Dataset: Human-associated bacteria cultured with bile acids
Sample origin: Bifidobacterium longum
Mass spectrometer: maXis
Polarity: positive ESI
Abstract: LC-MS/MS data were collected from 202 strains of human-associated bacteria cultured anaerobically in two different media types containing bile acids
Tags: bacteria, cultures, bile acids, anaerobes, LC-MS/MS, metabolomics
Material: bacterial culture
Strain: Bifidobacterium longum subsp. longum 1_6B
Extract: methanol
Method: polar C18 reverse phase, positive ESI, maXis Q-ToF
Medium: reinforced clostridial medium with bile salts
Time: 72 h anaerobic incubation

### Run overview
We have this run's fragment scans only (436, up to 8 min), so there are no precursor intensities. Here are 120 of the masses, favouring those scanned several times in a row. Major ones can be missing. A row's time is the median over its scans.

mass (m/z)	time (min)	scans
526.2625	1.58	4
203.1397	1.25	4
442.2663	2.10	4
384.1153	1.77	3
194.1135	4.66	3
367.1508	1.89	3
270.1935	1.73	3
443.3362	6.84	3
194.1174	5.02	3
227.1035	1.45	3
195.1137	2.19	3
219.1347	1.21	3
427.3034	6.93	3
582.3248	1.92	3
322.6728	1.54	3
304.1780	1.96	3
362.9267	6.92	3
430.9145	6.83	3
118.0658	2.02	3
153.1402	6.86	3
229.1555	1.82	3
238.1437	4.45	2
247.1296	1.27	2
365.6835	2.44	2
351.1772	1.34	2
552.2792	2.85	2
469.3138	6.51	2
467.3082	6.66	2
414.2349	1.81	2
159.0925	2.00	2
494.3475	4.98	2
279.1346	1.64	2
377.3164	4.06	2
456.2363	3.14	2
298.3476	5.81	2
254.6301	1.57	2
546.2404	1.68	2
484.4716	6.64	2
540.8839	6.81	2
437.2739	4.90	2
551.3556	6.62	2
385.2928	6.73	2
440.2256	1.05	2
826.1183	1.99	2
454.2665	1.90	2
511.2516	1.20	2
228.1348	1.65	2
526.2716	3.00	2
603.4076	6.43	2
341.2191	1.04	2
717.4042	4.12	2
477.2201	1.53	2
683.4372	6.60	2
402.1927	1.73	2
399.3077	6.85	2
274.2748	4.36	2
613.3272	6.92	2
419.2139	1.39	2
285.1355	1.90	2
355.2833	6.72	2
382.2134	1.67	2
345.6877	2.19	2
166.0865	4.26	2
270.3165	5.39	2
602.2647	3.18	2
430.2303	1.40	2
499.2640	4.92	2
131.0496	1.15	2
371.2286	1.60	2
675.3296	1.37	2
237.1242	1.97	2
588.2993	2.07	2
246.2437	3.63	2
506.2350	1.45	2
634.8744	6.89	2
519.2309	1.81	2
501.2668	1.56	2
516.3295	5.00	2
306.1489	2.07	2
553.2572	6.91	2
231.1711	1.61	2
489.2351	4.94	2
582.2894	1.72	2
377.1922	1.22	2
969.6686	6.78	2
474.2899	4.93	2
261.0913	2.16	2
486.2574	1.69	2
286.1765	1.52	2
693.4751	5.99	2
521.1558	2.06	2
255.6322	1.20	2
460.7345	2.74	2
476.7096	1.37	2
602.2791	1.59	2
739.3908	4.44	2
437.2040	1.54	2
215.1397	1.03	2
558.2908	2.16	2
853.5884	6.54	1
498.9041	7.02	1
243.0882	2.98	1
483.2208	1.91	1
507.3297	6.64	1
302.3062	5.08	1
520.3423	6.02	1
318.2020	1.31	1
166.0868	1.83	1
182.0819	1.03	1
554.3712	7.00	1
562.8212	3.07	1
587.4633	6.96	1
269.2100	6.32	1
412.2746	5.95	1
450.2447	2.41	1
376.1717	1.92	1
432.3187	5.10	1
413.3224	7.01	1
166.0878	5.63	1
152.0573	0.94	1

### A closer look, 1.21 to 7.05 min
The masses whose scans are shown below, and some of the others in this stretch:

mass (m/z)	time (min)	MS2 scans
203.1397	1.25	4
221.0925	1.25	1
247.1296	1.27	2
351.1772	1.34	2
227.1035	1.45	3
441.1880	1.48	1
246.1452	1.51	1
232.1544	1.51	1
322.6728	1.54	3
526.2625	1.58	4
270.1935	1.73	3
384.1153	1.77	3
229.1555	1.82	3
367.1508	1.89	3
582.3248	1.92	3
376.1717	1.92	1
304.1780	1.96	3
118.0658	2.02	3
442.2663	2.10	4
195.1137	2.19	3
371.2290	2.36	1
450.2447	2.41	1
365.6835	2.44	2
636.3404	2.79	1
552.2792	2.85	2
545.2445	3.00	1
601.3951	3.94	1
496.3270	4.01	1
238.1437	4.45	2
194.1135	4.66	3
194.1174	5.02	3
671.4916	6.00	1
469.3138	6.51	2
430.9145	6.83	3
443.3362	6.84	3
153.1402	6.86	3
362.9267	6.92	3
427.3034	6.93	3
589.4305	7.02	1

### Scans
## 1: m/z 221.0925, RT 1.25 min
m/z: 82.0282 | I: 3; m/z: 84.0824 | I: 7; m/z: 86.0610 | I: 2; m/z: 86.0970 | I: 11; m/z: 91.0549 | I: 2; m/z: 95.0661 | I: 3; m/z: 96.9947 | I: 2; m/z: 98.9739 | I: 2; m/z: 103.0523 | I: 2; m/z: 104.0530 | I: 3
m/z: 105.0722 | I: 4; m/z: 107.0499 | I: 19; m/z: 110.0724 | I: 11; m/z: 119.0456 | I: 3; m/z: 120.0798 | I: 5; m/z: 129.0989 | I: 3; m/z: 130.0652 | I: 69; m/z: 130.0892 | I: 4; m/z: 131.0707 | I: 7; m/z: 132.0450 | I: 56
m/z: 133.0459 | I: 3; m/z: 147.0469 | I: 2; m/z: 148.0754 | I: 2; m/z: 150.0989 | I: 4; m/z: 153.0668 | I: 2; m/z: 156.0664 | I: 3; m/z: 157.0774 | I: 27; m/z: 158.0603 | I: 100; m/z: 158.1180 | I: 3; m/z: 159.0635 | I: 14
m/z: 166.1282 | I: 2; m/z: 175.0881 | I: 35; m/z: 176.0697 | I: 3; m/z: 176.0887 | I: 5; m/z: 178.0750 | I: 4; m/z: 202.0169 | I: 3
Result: C11H13N2O3+; most likely C11H12N2O3 as [M+H]+. No structure assigned. Estimated probability 0.95.
Peak formulas, by exact mass:
158.0603 = C10H8NO+ (loss of CH5NO2)
132.0450 = C8H6NO+ (loss of C3H7NO2)
130.0652 = C9H8N+ (loss of C2H5NO3)
120.0798 = C8H10N+
107.0499 = C7H7O+
Ranked candidates for C11H12N2O3 [M+H]+:
Oxindolylalanine, NC(CC1C(=O)Nc2ccccc21)C(=O)O (39%)
2-amino-3-(3-hydroxyindol-3-yl)propanoic acid, NC(CC1(O)C=Nc2ccccc21)C(=O)O (5%)
2-(3-amino-2-oxo-3,4-dihydro-1H-quinolin-4-yl)acetic acid, NC1C(=O)Nc2ccccc2C1CC(=O)O (4%)
NC1CC2(O)C(O)c3ccccc3N2C1=O (in silico) (3%)
not listed (49%)

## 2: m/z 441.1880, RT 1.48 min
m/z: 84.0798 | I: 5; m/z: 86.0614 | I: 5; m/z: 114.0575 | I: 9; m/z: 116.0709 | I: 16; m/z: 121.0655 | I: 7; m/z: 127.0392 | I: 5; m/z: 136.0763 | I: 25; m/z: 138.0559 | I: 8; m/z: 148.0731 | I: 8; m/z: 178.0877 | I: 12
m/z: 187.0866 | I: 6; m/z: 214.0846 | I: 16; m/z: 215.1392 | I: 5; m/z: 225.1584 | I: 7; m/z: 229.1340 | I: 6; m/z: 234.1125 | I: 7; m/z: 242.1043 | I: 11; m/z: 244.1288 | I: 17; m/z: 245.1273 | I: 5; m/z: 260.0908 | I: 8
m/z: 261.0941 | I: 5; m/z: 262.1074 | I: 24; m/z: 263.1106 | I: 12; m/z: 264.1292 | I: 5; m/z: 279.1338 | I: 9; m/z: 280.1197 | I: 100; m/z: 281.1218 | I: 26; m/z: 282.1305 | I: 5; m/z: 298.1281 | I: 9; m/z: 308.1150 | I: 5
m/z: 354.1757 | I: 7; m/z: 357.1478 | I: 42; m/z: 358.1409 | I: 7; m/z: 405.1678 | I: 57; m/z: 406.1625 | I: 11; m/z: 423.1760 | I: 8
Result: C20H29N2O9+; most likely C20H28N2O9 as [M+H]+. No structure assigned. Estimated probability 0.92. Likely class: Carboxylic acids and derivatives.
Peak formulas, by exact mass:
423.1760 = C20H27N2O8+ (loss of H2O)
405.1678 = C20H25N2O7+ (loss of 2 H2O)
298.1281 = C14H20NO6+
280.1197 = C17H16N2O2+•
279.1338 = C14H19N2O4+
262.1074 = C14H16NO4+
261.0941 = C6H17N2O9+
260.0908 = C14H14NO4+
245.1273 = C14H17N2O2+
242.1043 = C14H14N2O2+•
234.1125 = C13H16NO3+
229.1340 = C14H17N2O+
225.1584 = C12H21N2O2+
215.1392 = C10H19N2O3+
214.0846 = C10H14O5+•
187.0866 = C11H11N2O+
136.0763 = C8H10NO+
127.0392 = C6H7O3+
121.0655 = C8H9O+
116.0709 = C5H10NO2+
Ranked candidates for C20H28N2O9 [M+H]+:
O=C(CNC(Cc1ccc(O)cc1)C(=O)N1CCCC1C(=O)O)C(O)C(O)C(O)CO (in silico) (7%)
O=C(O)C1CCCN1C(=O)C(Cc1ccc(O)cc1)NCC1(O)OC(CO)C(O)C1O (in silico) (6%)
not listed (87%)

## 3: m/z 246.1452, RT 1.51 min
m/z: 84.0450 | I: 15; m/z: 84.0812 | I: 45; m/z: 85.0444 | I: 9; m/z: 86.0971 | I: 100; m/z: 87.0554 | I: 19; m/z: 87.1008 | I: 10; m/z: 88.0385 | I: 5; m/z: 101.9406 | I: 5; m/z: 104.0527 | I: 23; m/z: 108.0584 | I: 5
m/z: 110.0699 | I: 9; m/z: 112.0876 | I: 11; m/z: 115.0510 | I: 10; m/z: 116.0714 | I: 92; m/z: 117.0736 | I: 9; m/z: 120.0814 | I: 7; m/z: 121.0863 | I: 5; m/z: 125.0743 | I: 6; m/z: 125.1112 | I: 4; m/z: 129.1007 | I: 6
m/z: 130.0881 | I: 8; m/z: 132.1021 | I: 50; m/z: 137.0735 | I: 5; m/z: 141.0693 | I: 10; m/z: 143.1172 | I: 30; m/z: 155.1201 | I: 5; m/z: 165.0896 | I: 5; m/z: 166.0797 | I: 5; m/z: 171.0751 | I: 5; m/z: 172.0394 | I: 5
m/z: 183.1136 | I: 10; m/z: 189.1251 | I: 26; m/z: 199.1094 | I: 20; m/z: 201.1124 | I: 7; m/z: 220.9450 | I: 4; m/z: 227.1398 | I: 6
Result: C10H20N3O4+; most likely C10H19N3O4 as [M+H]+. No structure assigned. Estimated probability 0.96.
Peak formulas, by exact mass:
183.1136 = C9H15N2O2+ (loss of CH5NO2)
143.1172 = C7H15N2O+
132.1021 = C6H14NO2+
121.0863 = C5H13O3+
120.0814 = C8H10N+
116.0714 = C5H10NO2+
115.0510 = C4H7N2O2+
112.0876 = C5H10N3+
88.0385 = C3H6NO2+
87.0554 = C3H7N2O+
86.0971 = C5H12N+
84.0812 = C5H10N+
84.0450 = C4H6NO+
Ranked candidates for C10H19N3O4 [M+H]+:
Gly-Gly-Ile, CCC(C)C(NC(=O)CNC(=O)CN)C(=O)O (25%)
Gly-Gly-Leu, CC(C)CC(NC(=O)CNC(=O)CN)C(=O)O (19%)
not listed (56%)

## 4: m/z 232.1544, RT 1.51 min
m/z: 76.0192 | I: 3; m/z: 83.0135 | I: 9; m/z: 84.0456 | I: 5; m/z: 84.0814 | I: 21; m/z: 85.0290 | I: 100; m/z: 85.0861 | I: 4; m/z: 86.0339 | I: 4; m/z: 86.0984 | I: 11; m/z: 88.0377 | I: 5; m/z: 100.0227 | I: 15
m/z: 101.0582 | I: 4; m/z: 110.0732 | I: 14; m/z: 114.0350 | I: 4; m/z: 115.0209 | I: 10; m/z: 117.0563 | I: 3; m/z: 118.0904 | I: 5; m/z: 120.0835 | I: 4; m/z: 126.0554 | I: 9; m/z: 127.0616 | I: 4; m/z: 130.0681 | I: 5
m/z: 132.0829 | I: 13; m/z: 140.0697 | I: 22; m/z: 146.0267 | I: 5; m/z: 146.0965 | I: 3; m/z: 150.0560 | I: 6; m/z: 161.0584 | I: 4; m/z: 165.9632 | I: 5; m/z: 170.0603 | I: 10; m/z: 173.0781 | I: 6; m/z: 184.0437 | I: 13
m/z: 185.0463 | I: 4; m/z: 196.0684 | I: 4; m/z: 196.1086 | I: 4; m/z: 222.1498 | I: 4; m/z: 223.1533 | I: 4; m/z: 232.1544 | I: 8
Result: Composition C11H22NO4+; not identified further. Estimated probability 0.98.
Peak formulas, by exact mass:
232.1544 = precursor
126.0554 = C6H8NO2+
85.0290 = C4H5O2+
84.0814 = C5H10N+
83.0135 = C4H3O2+

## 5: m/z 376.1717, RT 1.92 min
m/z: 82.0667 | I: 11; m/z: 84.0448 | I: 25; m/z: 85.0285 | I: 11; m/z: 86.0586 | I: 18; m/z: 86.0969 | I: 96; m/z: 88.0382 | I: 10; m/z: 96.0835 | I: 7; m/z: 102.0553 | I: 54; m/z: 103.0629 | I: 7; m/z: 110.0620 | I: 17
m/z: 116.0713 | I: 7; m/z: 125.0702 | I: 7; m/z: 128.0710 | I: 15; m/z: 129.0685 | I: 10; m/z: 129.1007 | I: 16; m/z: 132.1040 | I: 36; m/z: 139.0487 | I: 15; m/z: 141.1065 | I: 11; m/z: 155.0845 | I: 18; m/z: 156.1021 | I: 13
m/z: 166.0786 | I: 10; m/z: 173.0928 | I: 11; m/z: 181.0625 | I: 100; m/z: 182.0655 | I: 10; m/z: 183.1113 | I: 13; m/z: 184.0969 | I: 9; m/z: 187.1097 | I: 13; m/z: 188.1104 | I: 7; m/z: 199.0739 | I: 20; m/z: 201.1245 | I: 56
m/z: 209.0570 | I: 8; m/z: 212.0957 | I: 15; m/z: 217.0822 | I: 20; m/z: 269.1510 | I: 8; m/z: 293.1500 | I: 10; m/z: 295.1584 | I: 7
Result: C15H26N3O8+; most likely C15H25N3O8 as [M+H]+. No structure assigned. Estimated probability 0.92.
Peak formulas, by exact mass:
269.1510 = C13H21N2O4+
217.0822 = C8H13N2O5+
201.1245 = C9H17N2O3+
199.0739 = C11H9N3O+•
187.1097 = C11H13N3+•
184.0969 = C9H14NO3+
181.0625 = C11H7N3+•
173.0928 = C7H13N2O3+
156.1021 = C8H14NO2+
128.0710 = C6H10NO2+
125.0702 = C6H9N2O+
116.0713 = C5H10NO2+
102.0553 = C4H8NO2+
86.0969 = C5H12N+
85.0285 = C4H5O2+
84.0448 = C4H6NO+
Ranked candidates for C15H25N3O8 [M+H]+:
Glu-Asp-Leu, CC(C)CC(NC(=O)C(CC(=O)O)NC(=O)C(N)CCC(=O)O)C(=O)O (17%)
Glu-Asp-Ile, CCC(C)C(NC(=O)C(CC(=O)O)NC(=O)C(N)CCC(=O)O)C(=O)O (8%)
not listed (75%)

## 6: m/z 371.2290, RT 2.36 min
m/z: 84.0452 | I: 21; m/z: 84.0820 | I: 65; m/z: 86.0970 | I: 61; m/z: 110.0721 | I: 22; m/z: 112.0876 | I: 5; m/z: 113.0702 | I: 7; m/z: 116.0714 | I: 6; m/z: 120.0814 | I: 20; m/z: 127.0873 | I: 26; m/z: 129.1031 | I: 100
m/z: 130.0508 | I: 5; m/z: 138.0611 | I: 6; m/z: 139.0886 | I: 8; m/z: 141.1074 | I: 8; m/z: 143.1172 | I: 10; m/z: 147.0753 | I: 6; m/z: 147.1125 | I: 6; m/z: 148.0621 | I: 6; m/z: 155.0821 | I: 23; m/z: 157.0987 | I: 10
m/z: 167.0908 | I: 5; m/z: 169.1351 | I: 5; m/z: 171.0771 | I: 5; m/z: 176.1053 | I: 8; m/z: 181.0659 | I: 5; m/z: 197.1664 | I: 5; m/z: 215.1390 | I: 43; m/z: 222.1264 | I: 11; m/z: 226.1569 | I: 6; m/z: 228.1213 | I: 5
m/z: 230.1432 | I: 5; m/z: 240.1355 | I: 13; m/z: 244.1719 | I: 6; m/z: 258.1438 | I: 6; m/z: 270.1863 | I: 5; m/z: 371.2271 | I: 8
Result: Best ion formula, uncertain: C17H31N4O5+. Estimated probability 0.53.
Peak formulas, by exact mass:
371.2271 = precursor
258.1438 = C11H20N3O4+
222.1264 = C16H16N+
215.1390 = C10H19N2O3+
171.0771 = C7H11N2O3+
167.0908 = C6H15O5+
155.0821 = C7H11N2O2+
147.1125 = C6H15N2O2+
143.1172 = C7H15N2O+
130.0508 = C5H8NO3+
129.1031 = C6H13N2O+
127.0873 = C6H11N2O+
120.0814 = C8H10N+
116.0714 = C5H10NO2+
113.0702 = C5H9N2O+
112.0876 = C5H10N3+
110.0721 = C5H8N3+
86.0970 = C5H12N+
84.0452 = C4H6NO+

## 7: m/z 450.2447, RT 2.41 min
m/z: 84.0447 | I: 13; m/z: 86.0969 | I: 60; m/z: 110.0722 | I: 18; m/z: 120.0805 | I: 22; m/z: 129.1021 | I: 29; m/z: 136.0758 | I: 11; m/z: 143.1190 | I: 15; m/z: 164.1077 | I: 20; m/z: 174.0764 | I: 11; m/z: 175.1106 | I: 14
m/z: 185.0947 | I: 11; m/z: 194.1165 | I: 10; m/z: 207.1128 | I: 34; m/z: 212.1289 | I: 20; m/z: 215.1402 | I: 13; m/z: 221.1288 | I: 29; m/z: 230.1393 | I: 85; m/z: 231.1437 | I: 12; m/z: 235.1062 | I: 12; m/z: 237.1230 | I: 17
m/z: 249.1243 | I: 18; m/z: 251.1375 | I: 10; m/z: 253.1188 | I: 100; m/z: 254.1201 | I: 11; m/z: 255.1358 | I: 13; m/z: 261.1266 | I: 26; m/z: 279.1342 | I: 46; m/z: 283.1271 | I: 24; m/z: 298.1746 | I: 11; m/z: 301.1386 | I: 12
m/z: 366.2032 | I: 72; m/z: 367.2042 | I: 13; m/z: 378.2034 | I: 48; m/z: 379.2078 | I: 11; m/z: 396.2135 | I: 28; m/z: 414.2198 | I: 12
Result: Likely magnesium adduct ion: MgC18H39N4O5Cl+. This scan alone may not settle the call. Estimated probability 0.72.

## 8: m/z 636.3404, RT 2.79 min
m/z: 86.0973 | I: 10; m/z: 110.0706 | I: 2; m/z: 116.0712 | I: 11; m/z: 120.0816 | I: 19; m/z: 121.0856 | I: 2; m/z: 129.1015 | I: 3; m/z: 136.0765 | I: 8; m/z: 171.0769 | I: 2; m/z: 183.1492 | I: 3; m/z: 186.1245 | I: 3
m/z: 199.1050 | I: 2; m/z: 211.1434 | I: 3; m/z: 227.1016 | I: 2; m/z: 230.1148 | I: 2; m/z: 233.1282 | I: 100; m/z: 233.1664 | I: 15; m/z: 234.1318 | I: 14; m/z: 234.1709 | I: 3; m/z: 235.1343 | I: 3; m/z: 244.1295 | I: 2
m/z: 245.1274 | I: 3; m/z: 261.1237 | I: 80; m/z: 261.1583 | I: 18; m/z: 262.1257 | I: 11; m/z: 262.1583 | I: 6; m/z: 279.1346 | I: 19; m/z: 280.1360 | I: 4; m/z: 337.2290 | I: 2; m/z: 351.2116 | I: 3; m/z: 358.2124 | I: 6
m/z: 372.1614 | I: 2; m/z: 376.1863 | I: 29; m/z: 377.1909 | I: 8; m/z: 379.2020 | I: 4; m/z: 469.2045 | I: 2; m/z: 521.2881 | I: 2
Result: C34H46N5O7+; most likely C34H45N5O7 as [M+H]+. No structure assigned. Estimated probability 0.99.
Peak formulas, by exact mass:
379.2020 = C23H27N2O3+
376.1863 = C19H26N3O5+
358.2124 = C20H28N3O3+
279.1346 = C14H19N2O4+
262.1583 = C19H20N+
261.1237 = C14H17N2O3+
233.1282 = C13H17N2O2+
136.0765 = C8H10NO+
120.0816 = C8H10N+
116.0712 = C5H10NO2+
86.0973 = C5H12N+
Ranked candidates for C34H45N5O7 [M+H]+:
CCC(C)C(NC(=O)C(N)Cc1ccccc1)C(=O)N1CCCC1C(=O)NC(Cc1ccc(O)cc1)C(=O)N1CCCC1C(=O)O (in silico) (7%)
CC(C)CC(NC(=O)C(N)Cc1ccccc1)C(=O)N1CCCC1C(=O)NC(Cc1ccc(O)cc1)C(=O)N1CCCC1C(=O)O (in silico) (5%)
not listed (88%)

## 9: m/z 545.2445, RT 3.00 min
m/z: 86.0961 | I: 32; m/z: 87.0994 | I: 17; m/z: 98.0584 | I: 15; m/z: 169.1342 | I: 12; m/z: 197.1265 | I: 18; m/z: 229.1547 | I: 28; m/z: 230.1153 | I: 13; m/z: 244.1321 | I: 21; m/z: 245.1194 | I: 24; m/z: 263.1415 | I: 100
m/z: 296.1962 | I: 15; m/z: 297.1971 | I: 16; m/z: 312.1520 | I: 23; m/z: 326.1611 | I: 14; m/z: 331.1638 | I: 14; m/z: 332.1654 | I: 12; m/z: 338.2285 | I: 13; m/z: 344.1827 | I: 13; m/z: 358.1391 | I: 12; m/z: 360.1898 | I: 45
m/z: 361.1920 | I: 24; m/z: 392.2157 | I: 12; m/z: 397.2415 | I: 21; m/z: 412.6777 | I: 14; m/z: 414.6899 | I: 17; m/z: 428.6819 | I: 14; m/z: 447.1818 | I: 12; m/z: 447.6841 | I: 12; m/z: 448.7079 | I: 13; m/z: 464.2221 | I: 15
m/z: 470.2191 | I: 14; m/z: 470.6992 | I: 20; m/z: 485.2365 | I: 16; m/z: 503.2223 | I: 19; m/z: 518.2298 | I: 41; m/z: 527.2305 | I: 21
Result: Formula C25H30F2N8O4 ([M+H]+), rings plus double bonds: 14. No structure assigned.
Peak formulas, by exact mass:
527.2305 = C25H29F2N8O3+ (loss of H2O)
518.2298 = C24H30F2N7O4+ (loss of HCN)
503.2223 = C24H29F2N6O4+ (loss of CH2N2)
485.2365 = C24H29F2N7O2+•
470.2191 = C24H29FN5O4+ (loss of CH2FN3)
229.1547 = C11H21N2O3+
169.1342 = C9H17N2O+
86.0961 = C5H12N+

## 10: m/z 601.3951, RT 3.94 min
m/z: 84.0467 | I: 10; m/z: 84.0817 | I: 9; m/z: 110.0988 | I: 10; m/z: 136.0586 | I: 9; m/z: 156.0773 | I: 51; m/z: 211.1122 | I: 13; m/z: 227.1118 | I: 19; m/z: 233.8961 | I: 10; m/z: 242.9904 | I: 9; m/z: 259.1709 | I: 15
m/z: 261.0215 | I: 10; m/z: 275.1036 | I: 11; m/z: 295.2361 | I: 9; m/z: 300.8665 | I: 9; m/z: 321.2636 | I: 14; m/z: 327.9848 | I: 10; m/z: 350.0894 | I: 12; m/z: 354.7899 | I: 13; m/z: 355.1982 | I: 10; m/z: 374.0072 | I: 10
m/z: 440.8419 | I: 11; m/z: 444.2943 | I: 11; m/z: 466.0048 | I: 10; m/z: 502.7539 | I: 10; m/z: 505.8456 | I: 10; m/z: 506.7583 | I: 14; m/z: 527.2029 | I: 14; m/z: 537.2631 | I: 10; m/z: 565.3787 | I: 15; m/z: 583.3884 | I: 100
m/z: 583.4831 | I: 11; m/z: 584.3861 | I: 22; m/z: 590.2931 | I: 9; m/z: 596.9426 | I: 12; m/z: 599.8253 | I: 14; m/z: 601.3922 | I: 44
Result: C33H53N4O6+; most likely C33H52N4O6 as [M+H]+. No structure assigned. This scan alone may not settle the call. Estimated probability 0.74.
Peak formulas, by exact mass:
601.3922 = precursor
583.3884 = C33H51N4O5+ (loss of H2O)
444.2943 = C21H40N4O6+•
355.1982 = C16H27N4O5+
275.1036 = C14H15N2O4+
211.1122 = C15H15O+
156.0773 = C6H10N3O2+
84.0817 = C5H10N+

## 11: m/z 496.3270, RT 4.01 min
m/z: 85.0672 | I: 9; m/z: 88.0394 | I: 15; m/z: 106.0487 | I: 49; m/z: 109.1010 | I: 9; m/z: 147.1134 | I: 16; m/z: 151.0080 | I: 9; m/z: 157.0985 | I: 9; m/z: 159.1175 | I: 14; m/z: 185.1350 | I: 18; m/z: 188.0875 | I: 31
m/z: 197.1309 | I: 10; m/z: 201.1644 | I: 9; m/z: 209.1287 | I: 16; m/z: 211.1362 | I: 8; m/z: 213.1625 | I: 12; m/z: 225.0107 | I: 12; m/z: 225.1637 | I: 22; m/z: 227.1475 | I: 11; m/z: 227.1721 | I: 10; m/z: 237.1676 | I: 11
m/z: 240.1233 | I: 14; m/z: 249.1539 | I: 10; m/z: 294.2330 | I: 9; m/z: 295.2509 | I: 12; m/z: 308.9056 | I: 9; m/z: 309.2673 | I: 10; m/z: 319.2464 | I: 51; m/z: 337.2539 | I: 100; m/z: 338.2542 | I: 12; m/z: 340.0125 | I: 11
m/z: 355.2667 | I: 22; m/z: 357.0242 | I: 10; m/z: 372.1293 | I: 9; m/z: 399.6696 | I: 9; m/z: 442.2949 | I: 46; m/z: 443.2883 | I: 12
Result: Tentatively Ser-CA, CC(CCC(=O)NC(CO)C(=O)O)C1CCC2C3C(O)CC4CC(O)CCC4(C)C3CC(O)C12C or a related isomer (C27H45NO7, [M+H]+). Estimated probability 0.58.
Peak formulas, by exact mass:
443.2883 = C23H41NO7+•
442.2949 = C27H40NO4+ (loss of 3 H2O)
338.2542 = C16H36NO6+
337.2539 = C24H33O+
319.2464 = C17H35O5+
240.1233 = C12H18NO4+
225.1637 = C17H21+
213.1625 = C16H21+
201.1644 = C15H21+
159.1175 = C12H15+
109.1010 = C8H13+
88.0394 = C3H6NO2+

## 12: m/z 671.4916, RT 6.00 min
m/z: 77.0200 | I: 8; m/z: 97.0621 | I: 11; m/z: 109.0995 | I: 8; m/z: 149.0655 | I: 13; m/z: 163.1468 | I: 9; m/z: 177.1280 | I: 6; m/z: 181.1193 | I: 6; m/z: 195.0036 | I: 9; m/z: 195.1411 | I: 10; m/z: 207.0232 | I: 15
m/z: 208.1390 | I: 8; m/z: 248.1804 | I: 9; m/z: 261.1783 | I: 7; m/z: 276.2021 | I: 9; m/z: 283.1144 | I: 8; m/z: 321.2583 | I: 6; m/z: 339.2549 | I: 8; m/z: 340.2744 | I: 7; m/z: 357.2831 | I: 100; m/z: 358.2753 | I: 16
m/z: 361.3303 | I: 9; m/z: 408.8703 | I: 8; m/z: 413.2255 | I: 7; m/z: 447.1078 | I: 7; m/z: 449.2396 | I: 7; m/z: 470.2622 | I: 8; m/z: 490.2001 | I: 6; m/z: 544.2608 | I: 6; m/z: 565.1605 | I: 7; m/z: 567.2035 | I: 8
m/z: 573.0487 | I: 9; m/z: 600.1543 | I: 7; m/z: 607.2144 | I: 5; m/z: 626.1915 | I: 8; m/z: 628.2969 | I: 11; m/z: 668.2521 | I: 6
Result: Best ion formula, uncertain: C41H67O7+. This scan alone may not settle the call. Some main peaks are unassigned, so the spectrum may be mixed.

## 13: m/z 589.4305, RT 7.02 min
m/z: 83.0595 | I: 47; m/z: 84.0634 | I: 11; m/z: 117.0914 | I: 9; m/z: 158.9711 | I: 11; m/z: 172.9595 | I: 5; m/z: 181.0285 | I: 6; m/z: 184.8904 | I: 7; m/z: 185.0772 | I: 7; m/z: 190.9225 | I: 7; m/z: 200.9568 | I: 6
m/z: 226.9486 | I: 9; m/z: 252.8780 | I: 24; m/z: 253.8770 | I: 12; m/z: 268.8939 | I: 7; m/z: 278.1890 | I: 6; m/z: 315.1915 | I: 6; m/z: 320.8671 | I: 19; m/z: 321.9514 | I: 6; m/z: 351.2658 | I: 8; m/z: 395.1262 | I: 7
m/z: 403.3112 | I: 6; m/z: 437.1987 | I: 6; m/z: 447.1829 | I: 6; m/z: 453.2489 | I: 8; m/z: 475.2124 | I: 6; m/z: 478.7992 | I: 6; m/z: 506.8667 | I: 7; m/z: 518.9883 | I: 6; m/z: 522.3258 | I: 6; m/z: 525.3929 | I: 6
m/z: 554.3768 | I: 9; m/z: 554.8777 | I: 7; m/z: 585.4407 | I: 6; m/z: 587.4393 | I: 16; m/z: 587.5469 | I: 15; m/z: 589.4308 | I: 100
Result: By mass alone: 117.0914 C6H13O2+, 83.0595 C4H7N2+. Formula: undetermined. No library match.

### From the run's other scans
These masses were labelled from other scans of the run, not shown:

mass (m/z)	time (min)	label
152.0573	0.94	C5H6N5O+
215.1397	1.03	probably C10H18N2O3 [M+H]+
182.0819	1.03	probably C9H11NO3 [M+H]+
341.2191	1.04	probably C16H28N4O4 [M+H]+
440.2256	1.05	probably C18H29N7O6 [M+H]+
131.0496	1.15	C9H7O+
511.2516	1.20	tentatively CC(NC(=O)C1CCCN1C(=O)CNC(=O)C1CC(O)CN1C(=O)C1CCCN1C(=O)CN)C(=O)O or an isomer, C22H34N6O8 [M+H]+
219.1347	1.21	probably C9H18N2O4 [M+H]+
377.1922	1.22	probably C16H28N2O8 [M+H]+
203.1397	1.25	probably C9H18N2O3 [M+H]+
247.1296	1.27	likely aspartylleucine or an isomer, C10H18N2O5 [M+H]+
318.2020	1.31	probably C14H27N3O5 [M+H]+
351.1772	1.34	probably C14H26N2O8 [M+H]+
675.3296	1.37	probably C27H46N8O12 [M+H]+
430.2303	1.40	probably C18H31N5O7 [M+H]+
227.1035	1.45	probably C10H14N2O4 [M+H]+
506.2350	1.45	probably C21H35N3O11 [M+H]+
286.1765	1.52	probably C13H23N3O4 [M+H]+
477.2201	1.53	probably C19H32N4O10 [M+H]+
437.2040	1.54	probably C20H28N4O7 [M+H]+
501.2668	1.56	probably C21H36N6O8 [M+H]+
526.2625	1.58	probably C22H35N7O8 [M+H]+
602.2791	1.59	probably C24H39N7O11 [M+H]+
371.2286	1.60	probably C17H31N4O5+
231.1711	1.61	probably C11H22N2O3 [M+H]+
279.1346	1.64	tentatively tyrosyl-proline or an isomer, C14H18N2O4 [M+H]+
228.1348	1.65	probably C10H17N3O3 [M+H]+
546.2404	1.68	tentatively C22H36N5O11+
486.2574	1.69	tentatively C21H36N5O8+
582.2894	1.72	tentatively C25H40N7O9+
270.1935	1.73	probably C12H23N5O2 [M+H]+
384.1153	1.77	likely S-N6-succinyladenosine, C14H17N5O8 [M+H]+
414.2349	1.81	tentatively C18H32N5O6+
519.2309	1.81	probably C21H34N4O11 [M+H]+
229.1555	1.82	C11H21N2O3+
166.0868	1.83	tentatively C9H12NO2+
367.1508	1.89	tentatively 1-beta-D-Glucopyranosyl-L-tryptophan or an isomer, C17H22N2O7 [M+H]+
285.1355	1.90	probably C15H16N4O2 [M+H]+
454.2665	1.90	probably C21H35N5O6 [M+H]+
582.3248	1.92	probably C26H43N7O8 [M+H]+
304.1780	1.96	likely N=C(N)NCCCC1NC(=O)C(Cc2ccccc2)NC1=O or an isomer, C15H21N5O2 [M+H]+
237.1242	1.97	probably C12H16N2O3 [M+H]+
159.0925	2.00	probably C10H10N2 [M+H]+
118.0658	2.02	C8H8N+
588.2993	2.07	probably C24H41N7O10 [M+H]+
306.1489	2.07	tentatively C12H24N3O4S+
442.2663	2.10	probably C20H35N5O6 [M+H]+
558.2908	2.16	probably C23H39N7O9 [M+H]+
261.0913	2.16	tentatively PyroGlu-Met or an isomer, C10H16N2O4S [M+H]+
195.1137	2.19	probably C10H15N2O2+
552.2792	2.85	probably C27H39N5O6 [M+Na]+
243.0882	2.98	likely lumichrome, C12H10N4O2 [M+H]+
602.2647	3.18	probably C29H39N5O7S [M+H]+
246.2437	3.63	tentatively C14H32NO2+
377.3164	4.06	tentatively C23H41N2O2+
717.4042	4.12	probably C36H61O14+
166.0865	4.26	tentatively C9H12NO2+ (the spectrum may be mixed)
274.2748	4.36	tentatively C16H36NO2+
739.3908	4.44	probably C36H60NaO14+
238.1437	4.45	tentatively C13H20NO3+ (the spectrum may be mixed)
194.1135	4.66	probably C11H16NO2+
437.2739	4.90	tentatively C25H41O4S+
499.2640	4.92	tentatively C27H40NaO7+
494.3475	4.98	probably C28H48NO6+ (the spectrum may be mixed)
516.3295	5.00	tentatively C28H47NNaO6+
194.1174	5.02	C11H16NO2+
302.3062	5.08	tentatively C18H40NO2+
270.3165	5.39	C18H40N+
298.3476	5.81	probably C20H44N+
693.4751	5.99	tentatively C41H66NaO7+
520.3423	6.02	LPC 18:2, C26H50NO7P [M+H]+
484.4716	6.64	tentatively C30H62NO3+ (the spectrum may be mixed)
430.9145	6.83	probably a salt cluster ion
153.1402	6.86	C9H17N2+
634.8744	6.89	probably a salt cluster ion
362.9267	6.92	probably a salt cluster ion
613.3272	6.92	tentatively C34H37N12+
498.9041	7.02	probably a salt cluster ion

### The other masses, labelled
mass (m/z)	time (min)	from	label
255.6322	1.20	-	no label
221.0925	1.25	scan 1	probably C11H12N2O3 [M+H]+
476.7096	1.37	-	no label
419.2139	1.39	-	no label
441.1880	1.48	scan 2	probably C20H28N2O9 [M+H]+
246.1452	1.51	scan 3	probably C10H19N3O4 [M+H]+
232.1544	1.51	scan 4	C11H22NO4+
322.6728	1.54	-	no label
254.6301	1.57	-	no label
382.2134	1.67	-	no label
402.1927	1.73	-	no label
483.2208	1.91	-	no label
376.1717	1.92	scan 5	probably C15H25N3O8 [M+H]+
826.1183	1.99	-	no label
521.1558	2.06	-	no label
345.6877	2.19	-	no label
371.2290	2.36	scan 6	tentatively C17H31N4O5+
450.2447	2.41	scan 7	probably a magnesium adduct ion
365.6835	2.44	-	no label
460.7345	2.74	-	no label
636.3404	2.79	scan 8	probably C34H45N5O7 [M+H]+
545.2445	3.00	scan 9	probably C25H30F2N8O4 [M+H]+
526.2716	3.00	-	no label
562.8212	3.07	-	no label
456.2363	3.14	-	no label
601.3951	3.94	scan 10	probably C33H52N4O6 [M+H]+
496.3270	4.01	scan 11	tentatively Ser-CA or an isomer, C27H45NO7 [M+H]+
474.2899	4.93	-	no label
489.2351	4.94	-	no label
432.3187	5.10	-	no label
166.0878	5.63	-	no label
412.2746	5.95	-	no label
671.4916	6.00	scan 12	tentatively C41H67O7+ (the spectrum may be mixed)
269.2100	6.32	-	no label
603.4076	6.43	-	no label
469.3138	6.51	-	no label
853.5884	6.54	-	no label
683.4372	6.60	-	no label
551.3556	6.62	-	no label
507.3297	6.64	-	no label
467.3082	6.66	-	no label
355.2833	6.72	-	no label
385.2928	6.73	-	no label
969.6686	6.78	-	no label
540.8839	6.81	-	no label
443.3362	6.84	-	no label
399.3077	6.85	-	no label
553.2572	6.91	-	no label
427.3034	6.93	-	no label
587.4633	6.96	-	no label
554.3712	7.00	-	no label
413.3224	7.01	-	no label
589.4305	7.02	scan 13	no label